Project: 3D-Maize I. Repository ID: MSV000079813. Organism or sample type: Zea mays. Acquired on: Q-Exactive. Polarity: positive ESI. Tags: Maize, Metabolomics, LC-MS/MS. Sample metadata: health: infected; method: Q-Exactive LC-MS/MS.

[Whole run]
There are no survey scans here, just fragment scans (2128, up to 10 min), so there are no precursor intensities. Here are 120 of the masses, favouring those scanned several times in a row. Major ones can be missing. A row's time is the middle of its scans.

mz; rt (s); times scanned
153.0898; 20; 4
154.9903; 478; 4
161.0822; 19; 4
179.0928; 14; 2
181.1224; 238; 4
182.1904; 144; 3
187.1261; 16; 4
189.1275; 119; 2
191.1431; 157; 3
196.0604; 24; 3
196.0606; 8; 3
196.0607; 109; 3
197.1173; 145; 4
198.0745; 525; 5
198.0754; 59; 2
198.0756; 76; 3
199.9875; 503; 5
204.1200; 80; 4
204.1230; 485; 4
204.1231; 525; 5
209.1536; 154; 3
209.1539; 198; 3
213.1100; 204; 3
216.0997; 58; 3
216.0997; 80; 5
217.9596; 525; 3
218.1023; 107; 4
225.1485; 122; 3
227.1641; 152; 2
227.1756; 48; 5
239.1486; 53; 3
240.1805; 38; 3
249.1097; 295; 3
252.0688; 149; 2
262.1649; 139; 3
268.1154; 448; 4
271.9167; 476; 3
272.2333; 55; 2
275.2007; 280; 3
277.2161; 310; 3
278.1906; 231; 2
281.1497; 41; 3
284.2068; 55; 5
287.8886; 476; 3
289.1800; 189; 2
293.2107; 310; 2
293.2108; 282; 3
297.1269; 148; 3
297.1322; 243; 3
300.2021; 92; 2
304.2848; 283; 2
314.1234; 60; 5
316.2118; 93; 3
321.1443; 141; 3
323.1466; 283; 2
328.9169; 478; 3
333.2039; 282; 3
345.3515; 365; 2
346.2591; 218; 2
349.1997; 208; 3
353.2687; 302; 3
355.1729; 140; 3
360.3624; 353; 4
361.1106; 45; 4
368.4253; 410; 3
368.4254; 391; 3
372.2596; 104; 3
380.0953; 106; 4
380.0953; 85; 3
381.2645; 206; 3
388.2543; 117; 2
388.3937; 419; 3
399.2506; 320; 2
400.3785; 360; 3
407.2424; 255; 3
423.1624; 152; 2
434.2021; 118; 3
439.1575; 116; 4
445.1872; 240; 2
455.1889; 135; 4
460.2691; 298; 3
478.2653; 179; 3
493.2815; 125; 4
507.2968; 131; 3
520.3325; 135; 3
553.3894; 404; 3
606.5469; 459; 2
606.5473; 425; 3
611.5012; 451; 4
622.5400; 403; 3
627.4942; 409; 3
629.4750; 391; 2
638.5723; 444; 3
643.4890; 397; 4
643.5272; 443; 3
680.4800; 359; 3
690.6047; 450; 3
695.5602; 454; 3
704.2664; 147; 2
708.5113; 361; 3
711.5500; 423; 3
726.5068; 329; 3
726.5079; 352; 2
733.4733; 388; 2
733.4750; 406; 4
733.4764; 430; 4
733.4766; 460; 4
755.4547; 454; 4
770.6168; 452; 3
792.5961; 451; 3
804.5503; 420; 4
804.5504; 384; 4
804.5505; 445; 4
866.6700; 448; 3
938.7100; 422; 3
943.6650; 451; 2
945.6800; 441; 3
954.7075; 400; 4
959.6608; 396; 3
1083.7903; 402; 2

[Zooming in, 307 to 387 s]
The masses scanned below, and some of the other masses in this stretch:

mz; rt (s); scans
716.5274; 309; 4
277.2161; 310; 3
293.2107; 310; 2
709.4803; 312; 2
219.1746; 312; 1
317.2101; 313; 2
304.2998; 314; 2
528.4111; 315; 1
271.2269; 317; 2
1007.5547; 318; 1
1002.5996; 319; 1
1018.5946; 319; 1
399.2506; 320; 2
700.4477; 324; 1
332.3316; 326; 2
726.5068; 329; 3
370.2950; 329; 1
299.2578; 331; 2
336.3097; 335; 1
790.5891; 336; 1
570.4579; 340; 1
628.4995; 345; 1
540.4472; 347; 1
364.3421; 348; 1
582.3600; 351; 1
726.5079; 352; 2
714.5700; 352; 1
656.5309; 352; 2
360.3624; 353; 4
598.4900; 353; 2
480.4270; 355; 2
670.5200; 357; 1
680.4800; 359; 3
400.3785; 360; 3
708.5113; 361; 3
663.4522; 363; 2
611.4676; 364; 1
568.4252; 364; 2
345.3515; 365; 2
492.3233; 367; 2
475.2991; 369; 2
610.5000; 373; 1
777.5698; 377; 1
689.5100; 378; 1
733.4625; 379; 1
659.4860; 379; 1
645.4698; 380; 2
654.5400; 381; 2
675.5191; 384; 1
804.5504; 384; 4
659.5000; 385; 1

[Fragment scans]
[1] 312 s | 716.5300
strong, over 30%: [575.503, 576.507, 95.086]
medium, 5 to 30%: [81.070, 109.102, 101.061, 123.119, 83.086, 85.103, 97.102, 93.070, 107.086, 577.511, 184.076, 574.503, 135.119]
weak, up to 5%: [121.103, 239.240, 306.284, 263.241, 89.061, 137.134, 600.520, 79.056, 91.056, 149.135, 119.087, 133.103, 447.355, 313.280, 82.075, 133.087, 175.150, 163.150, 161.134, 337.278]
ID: Fragments with one fitting formula: 109.102 C8H13+, 107.086 C8H11+, 97.102 C7H13+, 95.086 C7H11+, 93.070 C7H9+, 83.086 C6H11+, 81.070 C6H9+.

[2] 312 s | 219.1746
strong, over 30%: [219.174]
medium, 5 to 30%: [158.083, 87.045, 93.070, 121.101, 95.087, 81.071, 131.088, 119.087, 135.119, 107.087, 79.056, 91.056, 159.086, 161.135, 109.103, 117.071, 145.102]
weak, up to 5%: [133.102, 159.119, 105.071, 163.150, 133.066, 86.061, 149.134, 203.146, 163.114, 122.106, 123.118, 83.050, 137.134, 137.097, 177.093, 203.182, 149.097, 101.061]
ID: The ion is C15H23O+.

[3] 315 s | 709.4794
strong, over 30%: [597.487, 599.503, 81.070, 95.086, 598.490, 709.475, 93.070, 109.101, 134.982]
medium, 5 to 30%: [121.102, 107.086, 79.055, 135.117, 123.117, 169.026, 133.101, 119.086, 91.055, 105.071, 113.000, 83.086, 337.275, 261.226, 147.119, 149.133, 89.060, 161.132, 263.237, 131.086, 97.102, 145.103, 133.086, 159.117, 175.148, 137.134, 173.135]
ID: [M+H]+ of C40H69O8P; a weak lead is CCC=CCC=CCC=CCCCCCCCC(=O)OC(COC(=O)CCCCCCCC=CCC=CCCCCC)COP(=O)(O)OC or something close to it. (p = 0.55).
Annotated peaks: 79.055 = C6H7+; 81.070 = C6H9+; 83.086 = C6H11+; 91.055 = C7H7+; 93.070 = C7H9+; 95.086 = C7H11+; 97.102 = C7H13+; 107.086 = C8H11+; 109.101 = C8H13+; 113.000 = CH6O4P+; 119.086 = C9H11+; 121.102 = C9H13+; 123.117 = C9H15+; 131.086 = C10H11+; 133.101 = C10H13+; 135.117 = C10H15+; 149.133 = C11H17+; 159.117 = C12H15+; 161.132 = C12H17+; 169.026 = C4H10O5P+; 175.148 = C13H19+; 263.237 = C18H31O+; 337.275 = C21H37O3+; 597.487 = C39H65O4+; 599.503 = C39H67O4+; 709.475 = precursor

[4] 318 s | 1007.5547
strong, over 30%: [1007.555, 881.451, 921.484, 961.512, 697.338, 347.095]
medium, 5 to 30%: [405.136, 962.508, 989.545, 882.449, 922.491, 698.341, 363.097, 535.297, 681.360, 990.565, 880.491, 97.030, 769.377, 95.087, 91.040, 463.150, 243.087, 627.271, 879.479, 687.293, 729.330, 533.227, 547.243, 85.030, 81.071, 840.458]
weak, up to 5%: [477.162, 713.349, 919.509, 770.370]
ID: Precursor loses H2O to 989.545, C2H6O to 961.512.

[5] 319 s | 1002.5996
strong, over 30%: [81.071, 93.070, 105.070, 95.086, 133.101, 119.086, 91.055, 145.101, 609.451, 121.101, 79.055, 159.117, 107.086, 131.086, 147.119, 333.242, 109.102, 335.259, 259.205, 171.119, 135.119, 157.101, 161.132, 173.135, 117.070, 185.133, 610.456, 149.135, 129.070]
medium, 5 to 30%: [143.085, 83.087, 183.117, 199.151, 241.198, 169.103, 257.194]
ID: Best ion formula, uncertain: C51H88NO18+. (p = 0.63).
Annotated peaks: 79.055 = C6H7+; 81.071 = C6H9+; 91.055 = C7H7+; 93.070 = C7H9+; 95.086 = C7H11+; 105.070 = C8H9+; 107.086 = C8H11+; 109.102 = C8H13+; 117.070 = C9H9+; 119.086 = C9H11+; 121.101 = C9H13+; 129.070 = C10H9+; 131.086 = C10H11+; 133.101 = C10H13+; 143.085 = C11H11+; 145.101 = C11H13+; 157.101 = C12H13+; 159.117 = C12H15+; 161.132 = C12H17+; 183.117 = C14H15+; 185.133 = C14H17+; 259.205 = C18H27O+; 333.242 = C21H33O3+; 335.259 = C21H35O3+; 609.451 = C39H61O5+; 610.456 = C31H64NO10+

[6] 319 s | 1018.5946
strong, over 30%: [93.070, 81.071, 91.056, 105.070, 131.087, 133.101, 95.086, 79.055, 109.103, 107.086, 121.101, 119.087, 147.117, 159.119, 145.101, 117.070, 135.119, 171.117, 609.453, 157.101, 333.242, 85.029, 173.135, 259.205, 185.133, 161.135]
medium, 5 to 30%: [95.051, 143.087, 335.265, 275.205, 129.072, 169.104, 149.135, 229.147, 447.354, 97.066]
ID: Fragments with one fitting formula: 171.117 C13H15+, 157.101 C12H13+, 147.117 C11H15+, 145.101 C11H13+, 133.101 C10H13+, 121.101 C9H13+, 117.070 C9H9+, 107.086 C8H11+, 105.070 C8H9+, 95.086 C7H11+, 93.070 C7H9+, 85.029 C4H5O2+, 81.071 C6H9+, 79.055 C6H7+.

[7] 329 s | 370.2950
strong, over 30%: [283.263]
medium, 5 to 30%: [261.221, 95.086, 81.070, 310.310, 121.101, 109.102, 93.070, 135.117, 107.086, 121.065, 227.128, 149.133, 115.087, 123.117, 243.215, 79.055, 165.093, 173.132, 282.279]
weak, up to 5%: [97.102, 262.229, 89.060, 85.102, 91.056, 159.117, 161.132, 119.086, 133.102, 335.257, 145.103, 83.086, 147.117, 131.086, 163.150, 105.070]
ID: Likely the lipid MG 18:3 (C21H36O4, [M+NH4]+). (p = 0.83).
Annotated peaks: 79.055 = C6H7+; 81.070 = C6H9+; 83.086 = C6H11+; 85.102 = C6H13+; 93.070 = C7H9+; 95.086 = C7H11+; 97.102 = C7H13+; 107.086 = C8H11+; 109.102 = C8H13+; 119.086 = C9H11+; 121.065 = C8H9O+; 121.101 = C9H13+; 123.117 = C9H15+; 133.102 = C10H13+; 135.117 = C10H15+; 147.117 = C11H15+; 149.133 = C11H17+; 159.117 = C12H15+; 161.132 = C12H17+; 173.132 = C13H17+; 227.128 = C12H19O4+; 261.221 = C18H29O+; 282.279 = C18H36NO+ loss of C3H4O3; 283.263 = C18H35O2+ loss of C3H5NO2; 335.257 = C21H35O3+ loss of H2O + NH3

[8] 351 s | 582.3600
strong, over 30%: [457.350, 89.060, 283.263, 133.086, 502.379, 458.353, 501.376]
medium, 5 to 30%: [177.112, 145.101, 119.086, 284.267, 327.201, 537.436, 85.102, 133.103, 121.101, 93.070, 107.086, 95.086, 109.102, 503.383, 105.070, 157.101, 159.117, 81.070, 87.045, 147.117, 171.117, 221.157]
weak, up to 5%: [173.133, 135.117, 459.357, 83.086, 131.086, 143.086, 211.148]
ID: Fragments with one fitting formula: 171.117 C13H15+, 159.117 C12H15+, 157.101 C12H13+, 147.117 C11H15+, 145.101 C11H13+, 121.101 C9H13+, 119.086 C9H11+, 109.102 C8H13+, 107.086 C8H11+, 105.070 C8H9+, 95.086 C7H11+, 93.070 C7H9+, 89.060 C4H9O2+, 87.045 C4H7O2+, 85.102 C6H13+, 81.070 C6H9+.

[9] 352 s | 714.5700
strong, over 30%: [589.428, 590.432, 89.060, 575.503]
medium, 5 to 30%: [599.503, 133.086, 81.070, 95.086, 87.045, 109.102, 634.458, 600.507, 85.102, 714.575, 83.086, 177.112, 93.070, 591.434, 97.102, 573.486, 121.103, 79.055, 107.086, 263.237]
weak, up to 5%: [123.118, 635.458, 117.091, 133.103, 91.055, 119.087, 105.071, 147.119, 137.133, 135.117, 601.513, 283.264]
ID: Likely formula C37H76O11 ([M+NH4]+, ion C37H80NO11+). Some main peaks are unassigned, so the spectrum may be mixed.

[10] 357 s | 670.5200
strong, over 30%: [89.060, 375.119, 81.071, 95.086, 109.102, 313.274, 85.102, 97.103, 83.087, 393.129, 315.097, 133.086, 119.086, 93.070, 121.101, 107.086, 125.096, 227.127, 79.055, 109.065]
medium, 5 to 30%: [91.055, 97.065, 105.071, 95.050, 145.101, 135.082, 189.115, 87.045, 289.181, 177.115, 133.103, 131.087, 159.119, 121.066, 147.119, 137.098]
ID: Fragments with one fitting formula: 145.101 C11H13+, 121.101 C9H13+, 119.086 C9H11+, 109.102 C8H13+, 107.086 C8H11+, 97.065 C6H9O+, 95.086 C7H11+, 95.050 C6H7O+, 93.070 C7H9+, 91.055 C7H7+, 89.060 C4H9O2+, 87.045 C4H7O2+, 85.102 C6H13+, 81.071 C6H9+, 79.055 C6H7+.

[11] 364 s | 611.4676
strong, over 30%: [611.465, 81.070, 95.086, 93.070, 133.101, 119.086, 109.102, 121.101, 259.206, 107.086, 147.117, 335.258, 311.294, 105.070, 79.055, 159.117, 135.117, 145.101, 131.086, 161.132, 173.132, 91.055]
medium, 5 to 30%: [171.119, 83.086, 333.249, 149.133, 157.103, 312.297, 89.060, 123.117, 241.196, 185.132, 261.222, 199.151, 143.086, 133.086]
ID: Fragments with one fitting formula: 173.132 C13H17+, 161.132 C12H17+, 159.117 C12H15+, 149.133 C11H17+, 147.117 C11H15+, 145.101 C11H13+, 143.086 C11H11+, 135.117 C10H15+, 133.101 C10H13+, 131.086 C10H11+, 123.117 C9H15+, 121.101 C9H13+, 119.086 C9H11+, 109.102 C8H13+, 107.086 C8H11+, 105.070 C8H9+, 95.086 C7H11+, 93.070 C7H9+, 91.055 C7H7+, 89.060 C4H9O2+, 83.086 C6H11+, 81.070 C6H9+, 79.055 C6H7+.

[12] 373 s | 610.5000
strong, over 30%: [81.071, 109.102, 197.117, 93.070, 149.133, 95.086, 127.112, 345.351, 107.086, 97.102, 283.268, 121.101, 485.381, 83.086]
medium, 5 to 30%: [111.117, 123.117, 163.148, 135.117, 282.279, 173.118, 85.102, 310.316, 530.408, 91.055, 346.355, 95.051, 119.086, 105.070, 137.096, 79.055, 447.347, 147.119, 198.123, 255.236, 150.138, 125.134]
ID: Best ion formula, uncertain: C36H68NO6+. A better scan would help confirm this. (p = 0.76).
Annotated peaks: 79.055 = C6H7+; 81.071 = C6H9+; 83.086 = C6H11+; 85.102 = C6H13+; 91.055 = C7H7+; 93.070 = C7H9+; 95.086 = C7H11+; 97.102 = C7H13+; 105.070 = C8H9+; 107.086 = C8H11+; 109.102 = C8H13+; 111.117 = C8H15+; 119.086 = C9H11+; 121.101 = C9H13+; 123.117 = C9H15+; 127.112 = C8H15O+; 135.117 = C10H15+; 137.096 = C9H13O+; 149.133 = C11H17+; 163.148 = C12H19+; 173.118 = C9H17O3+; 197.117 = C11H17O3+; 282.279 = C18H36NO+; 345.351 = C25H45+

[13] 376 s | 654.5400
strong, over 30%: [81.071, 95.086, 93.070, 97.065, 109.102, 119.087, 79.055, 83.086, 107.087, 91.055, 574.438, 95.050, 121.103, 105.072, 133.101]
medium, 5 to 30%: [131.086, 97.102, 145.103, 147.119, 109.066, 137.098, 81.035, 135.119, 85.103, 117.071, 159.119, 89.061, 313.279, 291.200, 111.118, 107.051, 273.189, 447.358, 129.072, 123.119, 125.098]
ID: Fragments with one fitting formula: 133.101 C10H13+, 131.086 C10H11+, 109.102 C8H13+, 97.102 C7H13+, 97.065 C6H9O+, 95.086 C7H11+, 95.050 C6H7O+, 93.070 C7H9+, 91.055 C7H7+, 83.086 C6H11+, 79.055 C6H7+.

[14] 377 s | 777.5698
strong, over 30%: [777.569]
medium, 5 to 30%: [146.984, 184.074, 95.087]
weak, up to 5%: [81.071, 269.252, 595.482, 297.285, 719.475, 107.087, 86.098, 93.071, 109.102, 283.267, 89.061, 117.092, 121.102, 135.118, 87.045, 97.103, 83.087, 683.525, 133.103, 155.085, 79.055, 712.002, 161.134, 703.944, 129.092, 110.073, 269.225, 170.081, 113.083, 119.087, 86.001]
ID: Fragments with one fitting formula: 135.118 C10H15+, 129.092 C7H13O2+, 121.102 C9H13+, 117.092 C6H13O2+, 109.102 C8H13+, 93.071 C7H9+, 79.055 C6H7+.

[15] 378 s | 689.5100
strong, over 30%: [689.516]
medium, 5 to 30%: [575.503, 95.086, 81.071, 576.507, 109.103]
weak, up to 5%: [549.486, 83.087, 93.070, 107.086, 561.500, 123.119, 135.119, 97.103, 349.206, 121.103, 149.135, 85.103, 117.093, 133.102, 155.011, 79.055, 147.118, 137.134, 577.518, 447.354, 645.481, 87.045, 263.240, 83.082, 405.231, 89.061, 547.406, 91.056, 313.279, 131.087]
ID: Fragments with one fitting formula: 147.118 C11H15+, 137.134 C10H17+, 133.102 C10H13+, 107.086 C8H11+, 95.086 C7H11+, 93.070 C7H9+, 81.071 C6H9+, 79.055 C6H7+.

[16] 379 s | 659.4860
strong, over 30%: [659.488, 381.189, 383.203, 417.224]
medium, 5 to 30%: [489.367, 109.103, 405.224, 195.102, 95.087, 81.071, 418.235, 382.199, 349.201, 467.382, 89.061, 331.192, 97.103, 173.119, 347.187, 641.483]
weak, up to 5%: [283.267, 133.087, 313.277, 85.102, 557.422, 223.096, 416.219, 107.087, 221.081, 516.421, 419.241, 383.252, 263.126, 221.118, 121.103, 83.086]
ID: Fragments with one fitting formula: 133.087 C6H13O3+, 83.086 C6H11+.

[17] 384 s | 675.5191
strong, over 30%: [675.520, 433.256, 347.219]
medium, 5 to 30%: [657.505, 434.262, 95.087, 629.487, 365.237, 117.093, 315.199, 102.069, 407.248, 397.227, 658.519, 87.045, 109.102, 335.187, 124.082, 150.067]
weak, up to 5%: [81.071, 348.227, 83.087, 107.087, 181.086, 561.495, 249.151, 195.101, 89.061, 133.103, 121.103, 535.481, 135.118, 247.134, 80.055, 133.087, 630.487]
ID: Best ion formula, uncertain: C39H72NaO7+. The call may need more than this one scan.

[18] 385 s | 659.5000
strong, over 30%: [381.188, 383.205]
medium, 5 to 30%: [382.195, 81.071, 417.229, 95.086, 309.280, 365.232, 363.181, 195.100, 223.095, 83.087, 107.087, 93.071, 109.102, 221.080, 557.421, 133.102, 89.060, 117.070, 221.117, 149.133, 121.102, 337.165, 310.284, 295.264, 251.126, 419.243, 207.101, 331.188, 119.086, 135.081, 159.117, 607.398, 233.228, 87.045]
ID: Fragments with one fitting formula: 159.117 C12H15+, 149.133 C11H17+, 133.102 C10H13+, 121.102 C9H13+, 119.086 C9H11+, 117.070 C9H9+, 109.102 C8H13+, 107.087 C8H11+, 95.086 C7H11+, 93.071 C7H9+, 89.060 C4H9O2+, 87.045 C4H7O2+, 83.087 C6H11+, 81.071 C6H9+.

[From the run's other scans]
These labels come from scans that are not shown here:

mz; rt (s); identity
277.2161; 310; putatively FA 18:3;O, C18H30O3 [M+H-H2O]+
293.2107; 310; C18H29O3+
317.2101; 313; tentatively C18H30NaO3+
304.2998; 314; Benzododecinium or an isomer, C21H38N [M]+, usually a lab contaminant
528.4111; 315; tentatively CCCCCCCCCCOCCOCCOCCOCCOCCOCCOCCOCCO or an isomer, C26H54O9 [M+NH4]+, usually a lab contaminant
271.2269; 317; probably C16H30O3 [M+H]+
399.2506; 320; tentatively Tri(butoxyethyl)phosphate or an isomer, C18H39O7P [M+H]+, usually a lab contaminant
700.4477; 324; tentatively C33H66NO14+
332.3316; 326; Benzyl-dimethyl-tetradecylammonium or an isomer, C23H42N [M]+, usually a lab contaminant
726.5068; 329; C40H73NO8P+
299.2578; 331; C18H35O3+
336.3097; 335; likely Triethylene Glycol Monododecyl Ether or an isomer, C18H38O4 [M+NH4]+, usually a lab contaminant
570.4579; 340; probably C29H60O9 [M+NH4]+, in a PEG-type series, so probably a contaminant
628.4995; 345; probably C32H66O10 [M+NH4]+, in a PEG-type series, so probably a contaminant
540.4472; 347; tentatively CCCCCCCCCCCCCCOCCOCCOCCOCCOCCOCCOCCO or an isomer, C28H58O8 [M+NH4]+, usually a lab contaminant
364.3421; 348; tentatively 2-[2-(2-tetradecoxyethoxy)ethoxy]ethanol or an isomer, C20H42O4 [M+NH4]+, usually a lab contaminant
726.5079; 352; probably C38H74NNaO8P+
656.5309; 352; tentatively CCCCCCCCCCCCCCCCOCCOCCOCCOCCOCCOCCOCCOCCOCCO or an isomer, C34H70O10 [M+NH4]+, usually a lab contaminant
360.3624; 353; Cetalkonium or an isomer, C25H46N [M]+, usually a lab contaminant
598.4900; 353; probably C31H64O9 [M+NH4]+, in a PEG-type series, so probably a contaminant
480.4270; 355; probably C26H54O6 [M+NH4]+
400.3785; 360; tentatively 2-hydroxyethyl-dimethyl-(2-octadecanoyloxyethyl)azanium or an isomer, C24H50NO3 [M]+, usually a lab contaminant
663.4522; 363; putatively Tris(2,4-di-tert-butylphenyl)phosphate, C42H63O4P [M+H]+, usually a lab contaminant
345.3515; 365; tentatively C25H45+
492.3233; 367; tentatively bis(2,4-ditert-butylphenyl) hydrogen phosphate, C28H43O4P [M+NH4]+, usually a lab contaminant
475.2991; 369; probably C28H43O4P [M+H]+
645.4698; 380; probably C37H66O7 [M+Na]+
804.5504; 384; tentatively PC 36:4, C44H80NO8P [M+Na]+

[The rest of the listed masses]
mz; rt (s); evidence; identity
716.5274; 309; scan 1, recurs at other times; no label (perhaps background, or a peak's tail)
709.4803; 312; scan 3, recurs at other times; tentatively CCC=CCC=CCC=CCCCCCCCC(=O)OC(COC(=O)CCCCCCCC=CCC=CCCCCC)COP(=O)(O)OC or an isomer, C40H69O8P [M+H]+ (perhaps background, or a peak's tail)
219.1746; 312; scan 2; probably C15H23O+
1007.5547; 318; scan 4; no label
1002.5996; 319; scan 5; tentatively C51H88NO18+
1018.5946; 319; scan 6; no label
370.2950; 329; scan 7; likely MG 18:3, C21H36O4 [M+NH4]+
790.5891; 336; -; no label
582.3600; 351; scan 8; no label
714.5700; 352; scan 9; probably C37H76O11 [M+NH4]+ (the spectrum may be mixed)
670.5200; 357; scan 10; no label
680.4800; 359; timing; probably [M+NH4]+ of the molecule that gives 663.4522 (putatively Tris(2,4-di-tert-butylphenyl)phosphate), usually a lab contaminant
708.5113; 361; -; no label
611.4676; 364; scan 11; no label
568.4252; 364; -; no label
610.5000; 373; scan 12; tentatively C36H68NO6+
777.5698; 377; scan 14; no label
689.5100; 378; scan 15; no label
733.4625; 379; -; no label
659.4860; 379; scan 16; no label
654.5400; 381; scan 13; no label
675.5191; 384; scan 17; tentatively C39H72NaO7+
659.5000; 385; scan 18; no label

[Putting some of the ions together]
- At 363 s, 2 masses probably come from one molecule, putatively Tris(2,4-di-tert-butylphenyl)phosphate (C42H63O4P), usually a lab contaminant: 663.4522 [M+H]+ and 680.4800 [M+NH4]+.